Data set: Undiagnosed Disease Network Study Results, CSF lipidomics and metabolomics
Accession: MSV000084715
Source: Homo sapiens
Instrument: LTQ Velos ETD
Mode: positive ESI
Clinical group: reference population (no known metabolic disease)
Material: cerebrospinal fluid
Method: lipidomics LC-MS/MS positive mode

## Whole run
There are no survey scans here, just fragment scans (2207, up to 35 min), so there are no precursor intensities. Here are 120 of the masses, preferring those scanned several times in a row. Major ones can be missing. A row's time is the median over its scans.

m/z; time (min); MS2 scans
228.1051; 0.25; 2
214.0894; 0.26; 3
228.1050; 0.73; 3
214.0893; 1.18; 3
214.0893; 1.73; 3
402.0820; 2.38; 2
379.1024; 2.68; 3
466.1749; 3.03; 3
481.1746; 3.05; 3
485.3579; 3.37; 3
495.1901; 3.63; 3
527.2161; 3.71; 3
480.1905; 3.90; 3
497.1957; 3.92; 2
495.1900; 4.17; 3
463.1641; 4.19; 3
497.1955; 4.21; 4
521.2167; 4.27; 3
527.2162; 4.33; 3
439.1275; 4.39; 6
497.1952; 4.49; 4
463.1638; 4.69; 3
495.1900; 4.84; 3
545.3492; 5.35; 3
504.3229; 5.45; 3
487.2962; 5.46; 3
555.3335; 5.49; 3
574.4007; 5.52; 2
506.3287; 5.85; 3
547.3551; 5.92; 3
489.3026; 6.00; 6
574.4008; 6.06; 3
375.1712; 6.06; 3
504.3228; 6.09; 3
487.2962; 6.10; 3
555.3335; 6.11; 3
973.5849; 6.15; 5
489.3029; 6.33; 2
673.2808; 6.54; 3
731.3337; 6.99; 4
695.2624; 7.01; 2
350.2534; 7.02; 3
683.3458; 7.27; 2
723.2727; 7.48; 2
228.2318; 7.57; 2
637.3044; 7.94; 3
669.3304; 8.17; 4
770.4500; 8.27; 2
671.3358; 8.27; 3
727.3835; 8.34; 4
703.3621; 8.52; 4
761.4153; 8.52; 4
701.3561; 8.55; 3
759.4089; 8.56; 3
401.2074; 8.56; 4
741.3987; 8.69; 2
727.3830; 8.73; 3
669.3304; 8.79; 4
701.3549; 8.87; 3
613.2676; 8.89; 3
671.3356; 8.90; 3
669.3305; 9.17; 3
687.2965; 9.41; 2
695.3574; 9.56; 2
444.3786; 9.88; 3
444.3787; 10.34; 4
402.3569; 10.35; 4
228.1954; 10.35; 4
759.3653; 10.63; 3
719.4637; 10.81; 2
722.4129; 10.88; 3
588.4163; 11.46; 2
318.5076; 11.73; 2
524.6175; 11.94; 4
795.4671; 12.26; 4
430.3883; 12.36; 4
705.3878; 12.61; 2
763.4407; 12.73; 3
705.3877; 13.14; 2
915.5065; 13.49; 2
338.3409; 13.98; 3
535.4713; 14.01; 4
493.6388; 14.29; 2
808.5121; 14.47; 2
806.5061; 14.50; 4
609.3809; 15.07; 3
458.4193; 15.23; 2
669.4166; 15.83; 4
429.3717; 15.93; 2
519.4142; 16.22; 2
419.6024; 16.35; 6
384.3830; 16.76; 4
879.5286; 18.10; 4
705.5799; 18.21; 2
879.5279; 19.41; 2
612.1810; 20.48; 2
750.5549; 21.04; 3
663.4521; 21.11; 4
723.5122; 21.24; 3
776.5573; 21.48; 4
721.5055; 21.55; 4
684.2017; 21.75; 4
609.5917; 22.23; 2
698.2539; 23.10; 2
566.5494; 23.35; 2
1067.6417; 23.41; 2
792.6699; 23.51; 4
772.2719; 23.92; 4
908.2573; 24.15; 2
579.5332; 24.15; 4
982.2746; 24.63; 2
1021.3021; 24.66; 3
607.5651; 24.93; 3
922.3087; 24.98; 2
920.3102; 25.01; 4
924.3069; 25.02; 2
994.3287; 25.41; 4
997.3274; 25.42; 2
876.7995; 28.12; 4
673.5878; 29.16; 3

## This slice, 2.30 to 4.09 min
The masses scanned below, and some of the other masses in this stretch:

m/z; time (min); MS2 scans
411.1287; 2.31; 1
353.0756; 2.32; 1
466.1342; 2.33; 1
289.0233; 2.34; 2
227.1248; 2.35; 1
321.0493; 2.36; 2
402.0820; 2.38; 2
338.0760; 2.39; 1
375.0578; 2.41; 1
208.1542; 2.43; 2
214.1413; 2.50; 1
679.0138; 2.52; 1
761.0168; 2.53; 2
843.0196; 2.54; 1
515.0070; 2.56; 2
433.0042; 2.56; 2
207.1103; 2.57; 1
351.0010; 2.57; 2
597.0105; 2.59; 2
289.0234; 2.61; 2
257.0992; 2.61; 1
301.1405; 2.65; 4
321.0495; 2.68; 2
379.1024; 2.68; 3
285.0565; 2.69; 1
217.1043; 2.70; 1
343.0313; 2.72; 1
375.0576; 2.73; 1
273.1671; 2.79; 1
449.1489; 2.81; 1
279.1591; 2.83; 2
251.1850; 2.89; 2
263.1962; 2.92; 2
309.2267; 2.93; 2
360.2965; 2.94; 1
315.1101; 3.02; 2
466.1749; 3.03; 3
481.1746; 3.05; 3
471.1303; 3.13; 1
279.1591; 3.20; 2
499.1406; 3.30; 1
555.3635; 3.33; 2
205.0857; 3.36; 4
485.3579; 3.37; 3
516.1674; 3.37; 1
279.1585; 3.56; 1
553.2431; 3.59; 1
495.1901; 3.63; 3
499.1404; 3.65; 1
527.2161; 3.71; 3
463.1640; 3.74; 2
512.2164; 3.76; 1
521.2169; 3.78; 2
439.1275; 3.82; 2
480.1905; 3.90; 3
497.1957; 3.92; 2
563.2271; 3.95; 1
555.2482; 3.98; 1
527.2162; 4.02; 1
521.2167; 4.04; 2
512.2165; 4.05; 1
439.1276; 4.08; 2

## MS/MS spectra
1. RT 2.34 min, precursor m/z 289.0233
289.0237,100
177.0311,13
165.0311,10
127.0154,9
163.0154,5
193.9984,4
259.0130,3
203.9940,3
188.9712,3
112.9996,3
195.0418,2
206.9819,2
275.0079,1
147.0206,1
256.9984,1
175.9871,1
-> Mass differences fit CH2O to 259.0130. Assigned product ions: 177.0311 C6H10O4P+, 165.0311 C5H10O4P+. [M+H]+ of C7H14O8P2, probably COP1(=O)OCC2(CO1)COP(=O)(OC)OC2. Estimated probability 0.78.
Ranked candidates for C7H14O8P2 [M+H]+:
COP1(=O)OCC2(CO1)COP(=O)(OC)OC2 (0.78)
other (0.22)

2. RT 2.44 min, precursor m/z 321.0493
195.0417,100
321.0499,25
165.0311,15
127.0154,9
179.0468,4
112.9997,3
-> Ranked ion formulas (unconfirmed): C8H19O9P2+ 0.80; C14H15ClNaO5+ 0.16. If right, neutral C8H18O9P2, [M+H]+.

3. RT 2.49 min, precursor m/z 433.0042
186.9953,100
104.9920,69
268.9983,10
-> Likely salt cluster ion: C10H15O10Na6+. Estimated probability 0.87.

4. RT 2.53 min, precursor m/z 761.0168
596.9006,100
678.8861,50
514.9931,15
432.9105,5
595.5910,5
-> Likely salt cluster ion: C18H27O18Na10+. This scan alone may not settle the call. Estimated probability 0.84.

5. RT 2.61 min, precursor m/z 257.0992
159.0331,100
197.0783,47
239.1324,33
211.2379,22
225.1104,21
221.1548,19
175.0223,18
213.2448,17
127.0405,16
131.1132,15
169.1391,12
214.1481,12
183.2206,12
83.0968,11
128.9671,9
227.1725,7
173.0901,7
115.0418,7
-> Mass differences fit C2H4O2 to 197.0783.

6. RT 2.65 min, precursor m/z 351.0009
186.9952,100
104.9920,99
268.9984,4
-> Likely salt cluster ion: C8H12O8Na5+. Estimated probability 0.97.

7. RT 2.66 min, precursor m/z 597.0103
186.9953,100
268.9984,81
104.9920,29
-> Likely salt cluster ion: C14H21O14Na8+. Estimated probability 0.94.

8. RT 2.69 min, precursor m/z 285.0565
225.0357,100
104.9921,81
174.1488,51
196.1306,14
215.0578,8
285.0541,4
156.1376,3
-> Mass differences fit C2H4O2 to 225.0357.

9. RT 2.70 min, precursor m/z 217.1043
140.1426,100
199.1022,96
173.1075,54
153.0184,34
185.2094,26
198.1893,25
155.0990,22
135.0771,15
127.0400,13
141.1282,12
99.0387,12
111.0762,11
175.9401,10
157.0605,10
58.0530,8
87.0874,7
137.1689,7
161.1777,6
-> Small ions: 157.0605 C6H9N2O3+.

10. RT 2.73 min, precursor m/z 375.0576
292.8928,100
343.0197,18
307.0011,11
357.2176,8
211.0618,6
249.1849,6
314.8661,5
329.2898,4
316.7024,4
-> Ion formula probably C9H22NaO10P2+. This ion alone may not settle the call. Some main peaks are unassigned, so the spectrum may be mixed.

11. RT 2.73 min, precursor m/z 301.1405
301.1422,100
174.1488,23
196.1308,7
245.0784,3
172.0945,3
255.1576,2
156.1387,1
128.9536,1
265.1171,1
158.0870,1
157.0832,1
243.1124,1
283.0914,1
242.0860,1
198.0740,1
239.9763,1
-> Mass differences fit C4H8 to 245.0784. Ion formula C16H22NaO4+; adduct and structure open. This scan alone may not settle the call.

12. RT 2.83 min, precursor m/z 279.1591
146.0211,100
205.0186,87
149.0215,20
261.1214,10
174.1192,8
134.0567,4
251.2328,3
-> Ion formula C16H23O4+; adduct and structure open. This scan alone may not settle the call. Some main peaks are unassigned, so the spectrum may be mixed.

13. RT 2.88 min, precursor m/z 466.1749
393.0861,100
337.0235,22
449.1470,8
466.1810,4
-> Unassigned.

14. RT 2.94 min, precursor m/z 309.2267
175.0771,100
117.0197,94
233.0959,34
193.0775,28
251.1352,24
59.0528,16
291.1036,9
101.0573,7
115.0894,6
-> Ion formula C15H33O6+; adduct and structure open. This scan alone may not settle the call. Some main peaks are unassigned, so the spectrum may be mixed.

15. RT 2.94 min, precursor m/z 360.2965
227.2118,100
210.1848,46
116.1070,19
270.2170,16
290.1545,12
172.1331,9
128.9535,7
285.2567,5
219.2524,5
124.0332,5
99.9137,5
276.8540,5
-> Small ions: 116.1070 C6H14NO+.

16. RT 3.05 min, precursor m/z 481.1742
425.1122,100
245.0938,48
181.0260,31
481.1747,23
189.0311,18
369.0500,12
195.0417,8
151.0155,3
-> Mass differences fit C4H8 to 425.1122. Ranked ion formulas (unconfirmed): C20H35O9P2+ 0.46; C25H31NaO6P+ 0.19.

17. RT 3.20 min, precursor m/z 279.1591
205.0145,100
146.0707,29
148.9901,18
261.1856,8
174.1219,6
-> Ion formula C16H23O4+; adduct and structure open. This scan alone may not settle the call. Some main peaks are unassigned, so the spectrum may be mixed.

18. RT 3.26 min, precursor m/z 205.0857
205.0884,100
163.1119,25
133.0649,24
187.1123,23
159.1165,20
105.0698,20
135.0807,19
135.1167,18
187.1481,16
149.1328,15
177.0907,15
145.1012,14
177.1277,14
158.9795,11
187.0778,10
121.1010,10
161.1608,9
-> Mass differences fit CO to 177.0907. Ion formula C12H13O3+; adduct and structure open. This scan alone may not settle the call.

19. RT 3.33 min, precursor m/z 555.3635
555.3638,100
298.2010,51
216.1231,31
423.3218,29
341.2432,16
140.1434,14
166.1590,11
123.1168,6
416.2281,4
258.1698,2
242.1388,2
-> Mass differences fit C5H8O4 to 423.3218. C29H51N2O8+; most likely C29H50N2O8 as [M+H]+. No structure assigned. This scan alone may not settle the call. Estimated probability 0.71.

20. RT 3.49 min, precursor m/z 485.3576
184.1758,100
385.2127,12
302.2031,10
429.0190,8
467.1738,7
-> Ion formula probably C26H49N2O6+. This scan alone may not settle the call. Some main peaks are unassigned, so the spectrum may be mixed.

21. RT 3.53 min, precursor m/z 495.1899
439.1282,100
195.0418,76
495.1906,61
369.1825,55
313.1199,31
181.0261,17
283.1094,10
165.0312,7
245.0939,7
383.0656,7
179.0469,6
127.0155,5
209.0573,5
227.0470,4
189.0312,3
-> Mass differences fit C4H8 to 439.1282. Ranked ion formulas (unconfirmed): C21H37O9P2+ 0.84. If right, neutral C21H36O9P2, [M+H]+. Under C21H37O9P2+: assigned ions: 439.1282 C17H29O9P2+, 369.1825 C19H30O5P+, 195.0418 C6H12O5P+.

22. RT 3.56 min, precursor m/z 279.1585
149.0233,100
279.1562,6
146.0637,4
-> C16H23O4+; most likely C16H22O4 as [M+H]+. No structure assigned. Estimated probability 0.90.

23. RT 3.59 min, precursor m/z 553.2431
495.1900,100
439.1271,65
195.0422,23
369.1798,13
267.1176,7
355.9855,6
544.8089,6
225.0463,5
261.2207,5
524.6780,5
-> No annotation.

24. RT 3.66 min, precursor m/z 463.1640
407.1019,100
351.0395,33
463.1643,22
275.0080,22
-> Mass differences fit C4H8 to 407.1019. Ranked ion formulas (unconfirmed): C20H33O8P2+ 0.28.

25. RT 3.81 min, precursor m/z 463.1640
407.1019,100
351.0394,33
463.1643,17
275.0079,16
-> Mass differences fit C4H8 to 407.1019. Ranked ion formulas (unconfirmed): C20H33O8P2+ 0.18.

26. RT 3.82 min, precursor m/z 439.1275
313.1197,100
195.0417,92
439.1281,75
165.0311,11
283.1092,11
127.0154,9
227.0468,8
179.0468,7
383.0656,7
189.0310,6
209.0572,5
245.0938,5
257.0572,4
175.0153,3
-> Ranked ion formulas (unconfirmed): C17H29O9P2+ 0.48; C22H25NaO6P+ 0.23.

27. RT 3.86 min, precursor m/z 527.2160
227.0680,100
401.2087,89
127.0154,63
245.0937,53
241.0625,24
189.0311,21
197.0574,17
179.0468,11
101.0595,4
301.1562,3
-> C22H41O10P2+; most likely C22H40O10P2 as [M+H]+. No structure assigned. Estimated probability 0.81.
Ranked candidates for C22H40O10P2 [M+H]+:
COP(=O)(OC)OCC(CO)(CO)COP(=O)(OC)Oc1ccc(C(C)(C)C)cc1C(C)(C)C (in silico) (0.14)
other (0.86)

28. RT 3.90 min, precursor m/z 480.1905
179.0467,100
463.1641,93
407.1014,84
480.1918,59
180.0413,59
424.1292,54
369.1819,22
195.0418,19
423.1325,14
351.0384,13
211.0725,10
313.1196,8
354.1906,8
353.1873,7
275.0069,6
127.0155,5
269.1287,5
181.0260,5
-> Mass differences fit NH3 to 463.1641, C4H8 to 424.1292.

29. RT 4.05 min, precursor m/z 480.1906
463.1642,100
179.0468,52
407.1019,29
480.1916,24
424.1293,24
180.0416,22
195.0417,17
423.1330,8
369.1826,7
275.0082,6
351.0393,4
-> Mass differences fit NH3 to 463.1642, C4H8 to 424.1293. Ranked ion formulas (unconfirmed): C20H36NO8P2+ 0.17.

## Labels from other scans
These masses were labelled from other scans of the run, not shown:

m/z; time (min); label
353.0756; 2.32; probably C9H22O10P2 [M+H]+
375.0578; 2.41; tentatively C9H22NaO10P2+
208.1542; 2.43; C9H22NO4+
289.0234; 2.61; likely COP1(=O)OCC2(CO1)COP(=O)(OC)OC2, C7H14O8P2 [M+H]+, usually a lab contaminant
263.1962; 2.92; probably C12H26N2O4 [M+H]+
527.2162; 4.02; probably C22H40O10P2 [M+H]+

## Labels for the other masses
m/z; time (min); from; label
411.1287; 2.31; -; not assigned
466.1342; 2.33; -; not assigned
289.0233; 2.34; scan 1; likely COP1(=O)OCC2(CO1)COP(=O)(OC)OC2, C7H14O8P2 [M+H]+, usually a lab contaminant
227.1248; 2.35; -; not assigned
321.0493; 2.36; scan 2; not assigned
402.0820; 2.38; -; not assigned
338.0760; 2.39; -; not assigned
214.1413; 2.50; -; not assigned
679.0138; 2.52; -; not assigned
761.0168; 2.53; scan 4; probably a salt cluster ion
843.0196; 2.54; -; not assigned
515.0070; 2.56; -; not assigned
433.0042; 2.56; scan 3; probably a salt cluster ion
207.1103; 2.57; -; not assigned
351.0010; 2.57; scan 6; probably a salt cluster ion
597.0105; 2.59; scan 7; probably a salt cluster ion
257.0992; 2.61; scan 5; not assigned
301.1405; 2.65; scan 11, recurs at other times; probably C16H22NaO4+ (perhaps background, or a peak's tail)
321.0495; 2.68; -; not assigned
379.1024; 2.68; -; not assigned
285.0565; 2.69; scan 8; not assigned
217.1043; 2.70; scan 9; not assigned
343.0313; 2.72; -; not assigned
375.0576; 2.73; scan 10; tentatively C9H22NaO10P2+ (the spectrum may be mixed)
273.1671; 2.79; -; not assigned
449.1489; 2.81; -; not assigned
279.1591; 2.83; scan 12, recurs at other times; probably C16H23O4+ (the spectrum may be mixed) (perhaps background, or a peak's tail)
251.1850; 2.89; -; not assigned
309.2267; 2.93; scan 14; probably C15H33O6+ (the spectrum may be mixed)
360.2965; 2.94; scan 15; not assigned
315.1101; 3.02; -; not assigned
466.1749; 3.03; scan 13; not assigned
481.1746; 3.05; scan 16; not assigned
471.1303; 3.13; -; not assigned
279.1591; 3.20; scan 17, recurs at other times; probably C16H23O4+ (the spectrum may be mixed) (perhaps background, or a peak's tail)
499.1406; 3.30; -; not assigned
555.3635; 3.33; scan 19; probably C29H50N2O8 [M+H]+
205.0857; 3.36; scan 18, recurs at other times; probably C12H13O3+ (perhaps background, or a peak's tail)
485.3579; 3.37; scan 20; tentatively C26H49N2O6+ (the spectrum may be mixed)
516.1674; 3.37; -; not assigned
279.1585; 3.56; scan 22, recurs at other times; probably C16H22O4 [M+H]+ (perhaps background, or a peak's tail)
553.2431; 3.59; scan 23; not assigned
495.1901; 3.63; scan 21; not assigned
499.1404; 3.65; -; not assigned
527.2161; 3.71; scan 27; probably C22H40O10P2 [M+H]+
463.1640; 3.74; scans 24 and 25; not assigned
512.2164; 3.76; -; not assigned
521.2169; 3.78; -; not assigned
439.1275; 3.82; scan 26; not assigned
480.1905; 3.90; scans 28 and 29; not assigned
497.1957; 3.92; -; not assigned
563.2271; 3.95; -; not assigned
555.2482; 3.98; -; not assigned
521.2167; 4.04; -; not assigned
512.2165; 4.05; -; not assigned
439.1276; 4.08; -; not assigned